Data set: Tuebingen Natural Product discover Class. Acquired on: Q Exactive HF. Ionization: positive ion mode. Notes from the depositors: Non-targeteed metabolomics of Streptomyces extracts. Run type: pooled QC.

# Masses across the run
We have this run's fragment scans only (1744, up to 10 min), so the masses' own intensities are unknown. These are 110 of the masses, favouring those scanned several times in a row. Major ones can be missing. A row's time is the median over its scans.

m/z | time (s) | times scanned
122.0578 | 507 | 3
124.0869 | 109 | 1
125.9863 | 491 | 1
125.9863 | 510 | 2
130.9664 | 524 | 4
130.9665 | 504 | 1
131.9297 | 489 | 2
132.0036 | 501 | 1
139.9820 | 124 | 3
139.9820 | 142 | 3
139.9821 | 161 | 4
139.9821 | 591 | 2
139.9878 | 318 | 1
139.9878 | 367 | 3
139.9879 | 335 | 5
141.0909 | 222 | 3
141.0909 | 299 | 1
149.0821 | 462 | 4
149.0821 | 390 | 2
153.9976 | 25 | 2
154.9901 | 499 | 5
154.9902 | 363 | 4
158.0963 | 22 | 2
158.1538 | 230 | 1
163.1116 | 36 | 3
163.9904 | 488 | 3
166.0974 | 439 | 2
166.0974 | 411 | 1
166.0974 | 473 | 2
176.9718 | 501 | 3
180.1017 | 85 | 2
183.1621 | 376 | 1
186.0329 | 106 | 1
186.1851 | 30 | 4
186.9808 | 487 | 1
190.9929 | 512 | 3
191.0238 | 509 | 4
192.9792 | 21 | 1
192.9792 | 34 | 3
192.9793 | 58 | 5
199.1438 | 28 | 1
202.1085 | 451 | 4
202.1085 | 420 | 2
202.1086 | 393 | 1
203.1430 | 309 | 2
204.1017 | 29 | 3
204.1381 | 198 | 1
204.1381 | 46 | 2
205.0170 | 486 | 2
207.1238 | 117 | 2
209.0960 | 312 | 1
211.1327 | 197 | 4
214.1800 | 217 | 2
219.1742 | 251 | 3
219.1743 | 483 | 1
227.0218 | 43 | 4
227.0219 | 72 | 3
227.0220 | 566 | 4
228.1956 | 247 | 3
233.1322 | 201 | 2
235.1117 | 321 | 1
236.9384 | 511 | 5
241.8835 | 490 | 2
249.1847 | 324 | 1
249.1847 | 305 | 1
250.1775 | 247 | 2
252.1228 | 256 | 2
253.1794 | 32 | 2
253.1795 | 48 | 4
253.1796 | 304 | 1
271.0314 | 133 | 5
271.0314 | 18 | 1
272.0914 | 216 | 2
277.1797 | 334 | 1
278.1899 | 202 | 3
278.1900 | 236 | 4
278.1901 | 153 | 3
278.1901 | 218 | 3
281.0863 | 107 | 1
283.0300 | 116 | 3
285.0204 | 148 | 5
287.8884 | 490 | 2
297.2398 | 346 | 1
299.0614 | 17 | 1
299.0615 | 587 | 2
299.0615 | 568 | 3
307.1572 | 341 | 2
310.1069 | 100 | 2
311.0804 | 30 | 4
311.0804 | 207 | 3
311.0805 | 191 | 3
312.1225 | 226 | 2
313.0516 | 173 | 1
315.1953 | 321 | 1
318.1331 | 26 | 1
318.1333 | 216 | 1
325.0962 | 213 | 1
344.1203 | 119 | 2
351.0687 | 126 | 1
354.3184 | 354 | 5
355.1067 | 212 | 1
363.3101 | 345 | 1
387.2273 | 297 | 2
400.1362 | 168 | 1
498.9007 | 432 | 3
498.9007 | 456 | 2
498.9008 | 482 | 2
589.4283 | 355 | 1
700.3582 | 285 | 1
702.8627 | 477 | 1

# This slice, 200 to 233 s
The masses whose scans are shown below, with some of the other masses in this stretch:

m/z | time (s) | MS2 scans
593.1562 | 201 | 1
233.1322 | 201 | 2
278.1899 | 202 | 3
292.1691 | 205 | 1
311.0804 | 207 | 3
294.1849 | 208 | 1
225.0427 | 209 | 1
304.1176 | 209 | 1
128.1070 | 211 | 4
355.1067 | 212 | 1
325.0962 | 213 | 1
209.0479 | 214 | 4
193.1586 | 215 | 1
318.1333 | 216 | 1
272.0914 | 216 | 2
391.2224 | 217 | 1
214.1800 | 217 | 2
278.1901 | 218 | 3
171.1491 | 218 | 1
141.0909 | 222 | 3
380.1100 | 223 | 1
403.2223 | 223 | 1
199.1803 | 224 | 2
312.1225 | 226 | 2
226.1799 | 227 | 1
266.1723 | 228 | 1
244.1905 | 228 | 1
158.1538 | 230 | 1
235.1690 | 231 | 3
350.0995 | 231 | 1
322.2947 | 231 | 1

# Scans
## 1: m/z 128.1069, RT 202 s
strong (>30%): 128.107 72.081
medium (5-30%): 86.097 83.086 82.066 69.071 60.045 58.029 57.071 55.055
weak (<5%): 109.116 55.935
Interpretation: Composition C7H14NO+; not identified further.
Peaks:
55.055 C4H7+ loss of C3H7NO
57.071 C4H9+ loss of C3H5NO
58.029 C2H4NO+ loss of C5H10
60.045 C2H6NO+ loss of C5H8
69.071 C5H9+ loss of C2H5NO
72.081 C4H10N+ loss of C3H4O
82.066 C5H8N+ loss of C2H6O
83.086 C6H11+ loss of CH3NO
86.097 C5H12N+ loss of C2H2O
128.107 C7H14NO+ (precursor)

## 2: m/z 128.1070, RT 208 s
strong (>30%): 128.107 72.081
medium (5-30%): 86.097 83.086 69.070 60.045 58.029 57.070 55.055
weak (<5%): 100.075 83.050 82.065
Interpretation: Composition C7H14NO+; not identified further.
Peaks:
55.055 C4H7+ loss of C3H7NO
57.070 C4H9+ loss of C3H5NO
58.029 C2H4NO+ loss of C5H10
60.045 C2H6NO+ loss of C5H8
69.070 C5H9+ loss of C2H5NO
72.081 C4H10N+ loss of C3H4O
82.065 C5H8N+ loss of C2H6O
83.050 C5H7O+ loss of C2H7N
83.086 C6H11+ loss of CH3NO
86.097 C5H12N+ loss of C2H2O
100.075 C5H10NO+ loss of C2H4
128.107 C7H14NO+ (precursor)

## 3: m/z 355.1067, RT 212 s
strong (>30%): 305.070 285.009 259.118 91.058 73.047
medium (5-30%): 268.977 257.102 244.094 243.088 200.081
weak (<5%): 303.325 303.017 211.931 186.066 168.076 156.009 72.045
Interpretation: Likely siloxane background ion.

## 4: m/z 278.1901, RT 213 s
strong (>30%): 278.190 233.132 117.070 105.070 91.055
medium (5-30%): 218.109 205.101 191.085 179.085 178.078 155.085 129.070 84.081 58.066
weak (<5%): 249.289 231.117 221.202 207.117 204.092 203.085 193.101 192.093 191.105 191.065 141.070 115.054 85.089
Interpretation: Putatively Amitriptyline (C20H23N, [M+H]+): CN(C)CCC=C1c2ccccc2CCc2ccccc21. Class: Dibenzocycloheptenes.
Peaks:
58.066 C3H8N+ dimethyliminium
84.081 C5H10N+
91.055 C7H7+ benzyl/tropylium
105.070 C8H9+
115.054 C9H7+
117.070 C9H9+
129.070 C10H9+
141.070 C11H9+
155.085 C12H11+
179.085 C14H11+ loss of C6H13N
191.085 C15H11+ loss of C5H13N
193.101 C15H13+ loss of C5H11N
205.101 C16H13+ loss of C4H11N
207.117 C16H15+ loss of C4H9N
218.109 C17H14+•
233.132 C18H17+ loss of C2H7N
278.190 C20H24N+ (precursor)

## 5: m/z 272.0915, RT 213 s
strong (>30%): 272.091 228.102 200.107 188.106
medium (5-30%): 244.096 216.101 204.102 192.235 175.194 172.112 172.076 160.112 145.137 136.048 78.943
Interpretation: Composition C15H14NO4+; not identified further.
Peaks:
172.076 C11H10NO+
172.112 C12H14N+ loss of C3O4
200.107 C13H14NO+ loss of C2O3
216.101 C13H14NO2+ loss of C2O2
228.102 C14H14NO2+ loss of CO2
272.091 C15H14NO4+ (precursor)

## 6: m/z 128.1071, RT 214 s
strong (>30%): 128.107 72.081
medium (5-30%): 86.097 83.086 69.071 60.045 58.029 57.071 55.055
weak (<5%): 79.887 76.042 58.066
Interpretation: Composition C7H14NO+; not identified further.
Peaks:
55.055 C4H7+ loss of C3H7NO
57.071 C4H9+ loss of C3H5NO
58.029 C2H4NO+ loss of C5H10
58.066 C3H8N+ loss of C4H6O
60.045 C2H6NO+ loss of C5H8
69.071 C5H9+ loss of C2H5NO
72.081 C4H10N+ loss of C3H4O
83.086 C6H11+ loss of CH3NO
86.097 C5H12N+ loss of C2H2O
128.107 C7H14NO+ (precursor)

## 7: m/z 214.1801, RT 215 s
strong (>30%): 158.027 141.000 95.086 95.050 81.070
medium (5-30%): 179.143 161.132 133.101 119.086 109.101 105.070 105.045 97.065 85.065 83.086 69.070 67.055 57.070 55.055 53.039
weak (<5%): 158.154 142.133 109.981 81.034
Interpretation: Composition C12H24NO2+; not identified further.
Peaks:
53.039 C4H5+
55.055 C4H7+
57.070 C4H9+
67.055 C5H7+
69.070 C5H9+
81.034 C5H5O+
81.070 C6H9+
83.086 C6H11+
85.065 C5H9O+
95.050 C6H7O+
95.086 C7H11+
97.065 C6H9O+
105.070 C8H9+
109.101 C8H13+
119.086 C9H11+
133.101 C10H13+
158.154 C9H20NO+ loss of C3H4O
161.132 C12H17+ loss of 2 H2O + NH3
179.143 C12H19O+ loss of H2O + NH3

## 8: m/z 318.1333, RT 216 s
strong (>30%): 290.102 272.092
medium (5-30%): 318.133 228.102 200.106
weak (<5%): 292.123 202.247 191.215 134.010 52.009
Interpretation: Likely formula C17H19NO5 ([M+H]+, ion C17H20NO5+).
Peaks:
200.106 C13H14NO+
228.102 C14H14NO2+ loss of C3H6O3
272.092 C15H14NO4+ loss of C2H6O
290.102 C15H16NO5+ loss of C2H4
318.133 C17H20NO5+ (precursor)

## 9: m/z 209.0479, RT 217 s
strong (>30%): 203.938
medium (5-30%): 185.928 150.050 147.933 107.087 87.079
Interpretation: Likely inorganic or metal-containing ion.

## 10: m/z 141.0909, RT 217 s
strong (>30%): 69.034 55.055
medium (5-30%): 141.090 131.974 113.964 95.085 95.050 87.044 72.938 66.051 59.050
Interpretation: Composition C8H13O2+; not identified further.
Peaks:
55.055 C4H7+ loss of C4H6O2
59.050 C3H7O+ loss of C5H6O
69.034 C4H5O+ loss of C4H8O
87.044 C4H7O2+ loss of C4H6
95.050 C6H7O+ loss of C2H6O
95.085 C7H11+ loss of CH2O2
141.090 C8H13O2+ (precursor)

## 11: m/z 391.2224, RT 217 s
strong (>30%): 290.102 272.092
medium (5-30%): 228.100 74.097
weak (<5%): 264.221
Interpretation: Small ions: 74.097 C4H12N+. Tentative formulas, best first: C21H31N2O5+ 0.36. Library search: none.

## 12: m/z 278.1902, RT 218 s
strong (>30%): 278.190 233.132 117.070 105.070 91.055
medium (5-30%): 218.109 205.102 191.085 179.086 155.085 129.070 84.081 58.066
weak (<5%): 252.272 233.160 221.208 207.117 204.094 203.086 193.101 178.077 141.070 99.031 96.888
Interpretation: Neutral formula C20H23N ([M+H]+); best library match Amitriptyline, SMILES CN(C)CCC=C1c2ccccc2CCc2ccccc21. Belongs to Dibenzocycloheptenes.
Peaks:
58.066 C3H8N+ dimethyliminium
84.081 C5H10N+
91.055 C7H7+ benzyl/tropylium
105.070 C8H9+
117.070 C9H9+
129.070 C10H9+
141.070 C11H9+
155.085 C12H11+
179.086 C14H11+ loss of C6H13N
191.085 C15H11+ loss of C5H13N
193.101 C15H13+ loss of C5H11N
205.102 C16H13+ loss of C4H11N
207.117 C16H15+ loss of C4H9N
218.109 C17H14+•
233.132 C18H17+ loss of C2H7N
278.190 C20H24N+ (precursor)

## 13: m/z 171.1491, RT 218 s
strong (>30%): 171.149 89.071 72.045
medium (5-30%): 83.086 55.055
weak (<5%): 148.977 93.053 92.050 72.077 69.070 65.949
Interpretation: Likely formula C9H18N2O ([M+H]+, ion C9H19N2O+).
Peaks:
55.055 C4H7+
72.045 C3H6NO+ loss of C6H13N
83.086 C6H11+ loss of C3H8N2O
89.071 C3H9N2O+ loss of C6H10
171.149 C9H19N2O+ (precursor)
Ranked candidates for C9H18N2O [M+H]+:
3-Cyclohexyl-1,1-dimethylurea, CN(C)C(=O)NC1CCCCC1: 28%
other: 72%

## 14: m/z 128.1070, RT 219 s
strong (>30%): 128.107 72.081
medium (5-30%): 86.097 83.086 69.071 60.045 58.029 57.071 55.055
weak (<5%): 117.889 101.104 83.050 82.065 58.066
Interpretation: Composition C7H14NO+; not identified further.
Peaks:
55.055 C4H7+ loss of C3H7NO
57.071 C4H9+ loss of C3H5NO
58.029 C2H4NO+ loss of C5H10
58.066 C3H8N+ loss of C4H6O
60.045 C2H6NO+ loss of C5H8
69.071 C5H9+ loss of C2H5NO
72.081 C4H10N+ loss of C3H4O
82.065 C5H8N+ loss of C2H6O
83.050 C5H7O+ loss of C2H7N
83.086 C6H11+ loss of CH3NO
86.097 C5H12N+ loss of C2H2O
128.107 C7H14NO+ (precursor)

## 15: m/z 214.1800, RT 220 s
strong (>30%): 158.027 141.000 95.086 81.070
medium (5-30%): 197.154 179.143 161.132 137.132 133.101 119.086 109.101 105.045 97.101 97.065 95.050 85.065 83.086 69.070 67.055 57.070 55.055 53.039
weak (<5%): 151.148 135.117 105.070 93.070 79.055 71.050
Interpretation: Likely formula C12H20O2 ([M+NH4]+, ion C12H24NO2+).
Peaks:
53.039 C4H5+
55.055 C4H7+
57.070 C4H9+
67.055 C5H7+
69.070 C5H9+
71.050 C4H7O+
79.055 C6H7+
81.070 C6H9+
83.086 C6H11+
85.065 C5H9O+
93.070 C7H9+
95.050 C6H7O+
95.086 C7H11+
97.065 C6H9O+
97.101 C7H13+
105.070 C8H9+
109.101 C8H13+
119.086 C9H11+
133.101 C10H13+
135.117 C10H15+
137.132 C10H17+ loss of C2H7NO2
151.148 C11H19+ loss of CH5NO2
161.132 C12H17+ loss of 2 H2O + NH3
179.143 C12H19O+ loss of H2O + NH3
197.154 C12H21O2+ loss of NH3

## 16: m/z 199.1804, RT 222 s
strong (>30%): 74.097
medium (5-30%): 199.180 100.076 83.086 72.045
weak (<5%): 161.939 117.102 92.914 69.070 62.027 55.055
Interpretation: Likely formula C11H22N2O ([M+H]+, ion C11H23N2O+). Likely class: Organic carbonic acids and derivatives.
Peaks:
72.045 C3H6NO+
74.097 C4H12N+
83.086 C6H11+
100.076 C5H10NO+ loss of C6H13N
199.180 C11H23N2O+ (precursor)
Ranked candidates for C11H22N2O [M+H]+:
3-cyclohexyl-1,1-diethylurea, CCN(CC)C(=O)NC1CCCCC1: 20%
other: 80%

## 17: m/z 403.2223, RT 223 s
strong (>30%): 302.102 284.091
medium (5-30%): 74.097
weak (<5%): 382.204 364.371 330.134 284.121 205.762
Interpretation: Tentative composition C22H31N2O5+. Some main peaks are unassigned, so the spectrum may be mixed.

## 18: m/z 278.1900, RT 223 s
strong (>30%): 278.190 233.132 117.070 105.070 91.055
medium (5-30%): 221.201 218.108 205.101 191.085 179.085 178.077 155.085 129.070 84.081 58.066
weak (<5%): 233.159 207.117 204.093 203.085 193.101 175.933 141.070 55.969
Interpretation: Composition C20H24N+; not identified further. Likely class: Dibenzocycloheptenes.
Peaks:
58.066 C3H8N+
84.081 C5H10N+
91.055 C7H7+
105.070 C8H9+
117.070 C9H9+
129.070 C10H9+
155.085 C12H11+
179.085 C14H11+ loss of C6H13N
191.085 C15H11+ loss of C5H13N
193.101 C15H13+ loss of C5H11N
205.101 C16H13+ loss of C4H11N
207.117 C16H15+ loss of C4H9N
218.108 C17H14+•
233.132 C18H17+ loss of C2H7N
278.190 C20H24N+ (precursor)

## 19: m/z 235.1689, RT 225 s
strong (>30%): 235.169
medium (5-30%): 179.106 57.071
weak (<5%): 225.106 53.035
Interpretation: Tentatively 3,5-Ditert-butyl-4-hydroxybenzaldehyde, CC(C)(C)c1cc(C=O)cc(C(C)(C)C)c1O or a related isomer (C15H22O2, [M+H]+).
Peaks:
57.071 C4H9+
179.106 C11H15O2+ loss of C4H8
235.169 C15H23O2+ (precursor)
Ranked candidates for C15H22O2 [M+H]+:
3,5-Ditert-butyl-4-hydroxybenzaldehyde, CC(C)(C)c1cc(C=O)cc(C(C)(C)C)c1O: 48%
3,5-Di-tert-butylsalicylaldehyde, CC(C)(C)c1cc(C=O)c(O)c(C(C)(C)C)c1: 8%
other: 44%

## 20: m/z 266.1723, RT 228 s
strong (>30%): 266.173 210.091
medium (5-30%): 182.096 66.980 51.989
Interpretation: Composition C13H25NNaO3+; not identified further. Another ion of the same compound would help confirm this.

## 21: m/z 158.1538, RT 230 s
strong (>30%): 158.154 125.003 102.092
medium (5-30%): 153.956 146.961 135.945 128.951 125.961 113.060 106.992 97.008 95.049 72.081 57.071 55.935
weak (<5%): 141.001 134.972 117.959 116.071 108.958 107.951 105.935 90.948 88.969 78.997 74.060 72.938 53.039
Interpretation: Likely formula C9H19NO ([M+H]+, ion C9H20NO+).

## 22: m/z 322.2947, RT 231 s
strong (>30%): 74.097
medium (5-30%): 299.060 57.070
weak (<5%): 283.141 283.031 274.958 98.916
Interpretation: Small ions: 74.097 C4H12N+, 57.070 C4H9+. Formula: undetermined. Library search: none.

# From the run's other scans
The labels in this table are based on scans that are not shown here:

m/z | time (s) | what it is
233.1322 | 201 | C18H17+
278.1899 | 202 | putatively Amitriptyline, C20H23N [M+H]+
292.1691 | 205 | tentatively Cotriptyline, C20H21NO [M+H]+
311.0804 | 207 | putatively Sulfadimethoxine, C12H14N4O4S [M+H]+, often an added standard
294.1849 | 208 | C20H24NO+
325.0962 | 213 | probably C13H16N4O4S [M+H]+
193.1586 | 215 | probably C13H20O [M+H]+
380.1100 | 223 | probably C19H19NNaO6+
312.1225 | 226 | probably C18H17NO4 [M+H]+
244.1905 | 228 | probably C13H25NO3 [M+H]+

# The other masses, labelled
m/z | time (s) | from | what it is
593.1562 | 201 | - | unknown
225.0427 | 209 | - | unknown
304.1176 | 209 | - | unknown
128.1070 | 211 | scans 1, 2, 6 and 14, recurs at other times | C7H14NO+ (perhaps background, or a peak's tail)
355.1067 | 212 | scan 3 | probably a siloxane background ion
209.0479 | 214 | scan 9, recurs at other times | probably an inorganic or metal-containing ion (perhaps background, or a peak's tail)
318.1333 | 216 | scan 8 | probably C17H19NO5 [M+H]+
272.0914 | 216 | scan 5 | C15H14NO4+
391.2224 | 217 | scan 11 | unknown
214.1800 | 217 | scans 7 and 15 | probably C12H20O2 [M+NH4]+
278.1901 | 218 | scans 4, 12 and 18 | putatively Amitriptyline, C20H23N [M+H]+
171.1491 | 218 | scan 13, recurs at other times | probably C9H18N2O [M+H]+ (perhaps background, or a peak's tail)
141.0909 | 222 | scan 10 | C8H13O2+
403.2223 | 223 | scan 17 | tentatively C22H31N2O5+ (the spectrum may be mixed)
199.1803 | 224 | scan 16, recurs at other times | probably C11H22N2O [M+H]+ (perhaps background, or a peak's tail)
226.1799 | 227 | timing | probably [M+H-H2O]+ of the molecule that gives 244.1905 (C13H25NO3)
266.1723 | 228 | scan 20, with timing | probably [M+Na]+ of the molecule that gives 244.1905 (C13H25NO3)
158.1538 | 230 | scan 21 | probably C9H19NO [M+H]+
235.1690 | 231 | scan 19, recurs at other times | tentatively 3,5-Ditert-butyl-4-hydroxybenzaldehyde or an isomer, C15H22O2 [M+H]+, usually a lab contaminant (perhaps background, or a peak's tail)
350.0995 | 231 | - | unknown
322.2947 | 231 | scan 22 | unknown

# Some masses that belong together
- At 228 s, 3 masses probably come from one molecule, C13H25NO3: 244.1905 [M+H]+, 266.1723 [M+Na]+ and 226.1799 [M+H-H2O]+.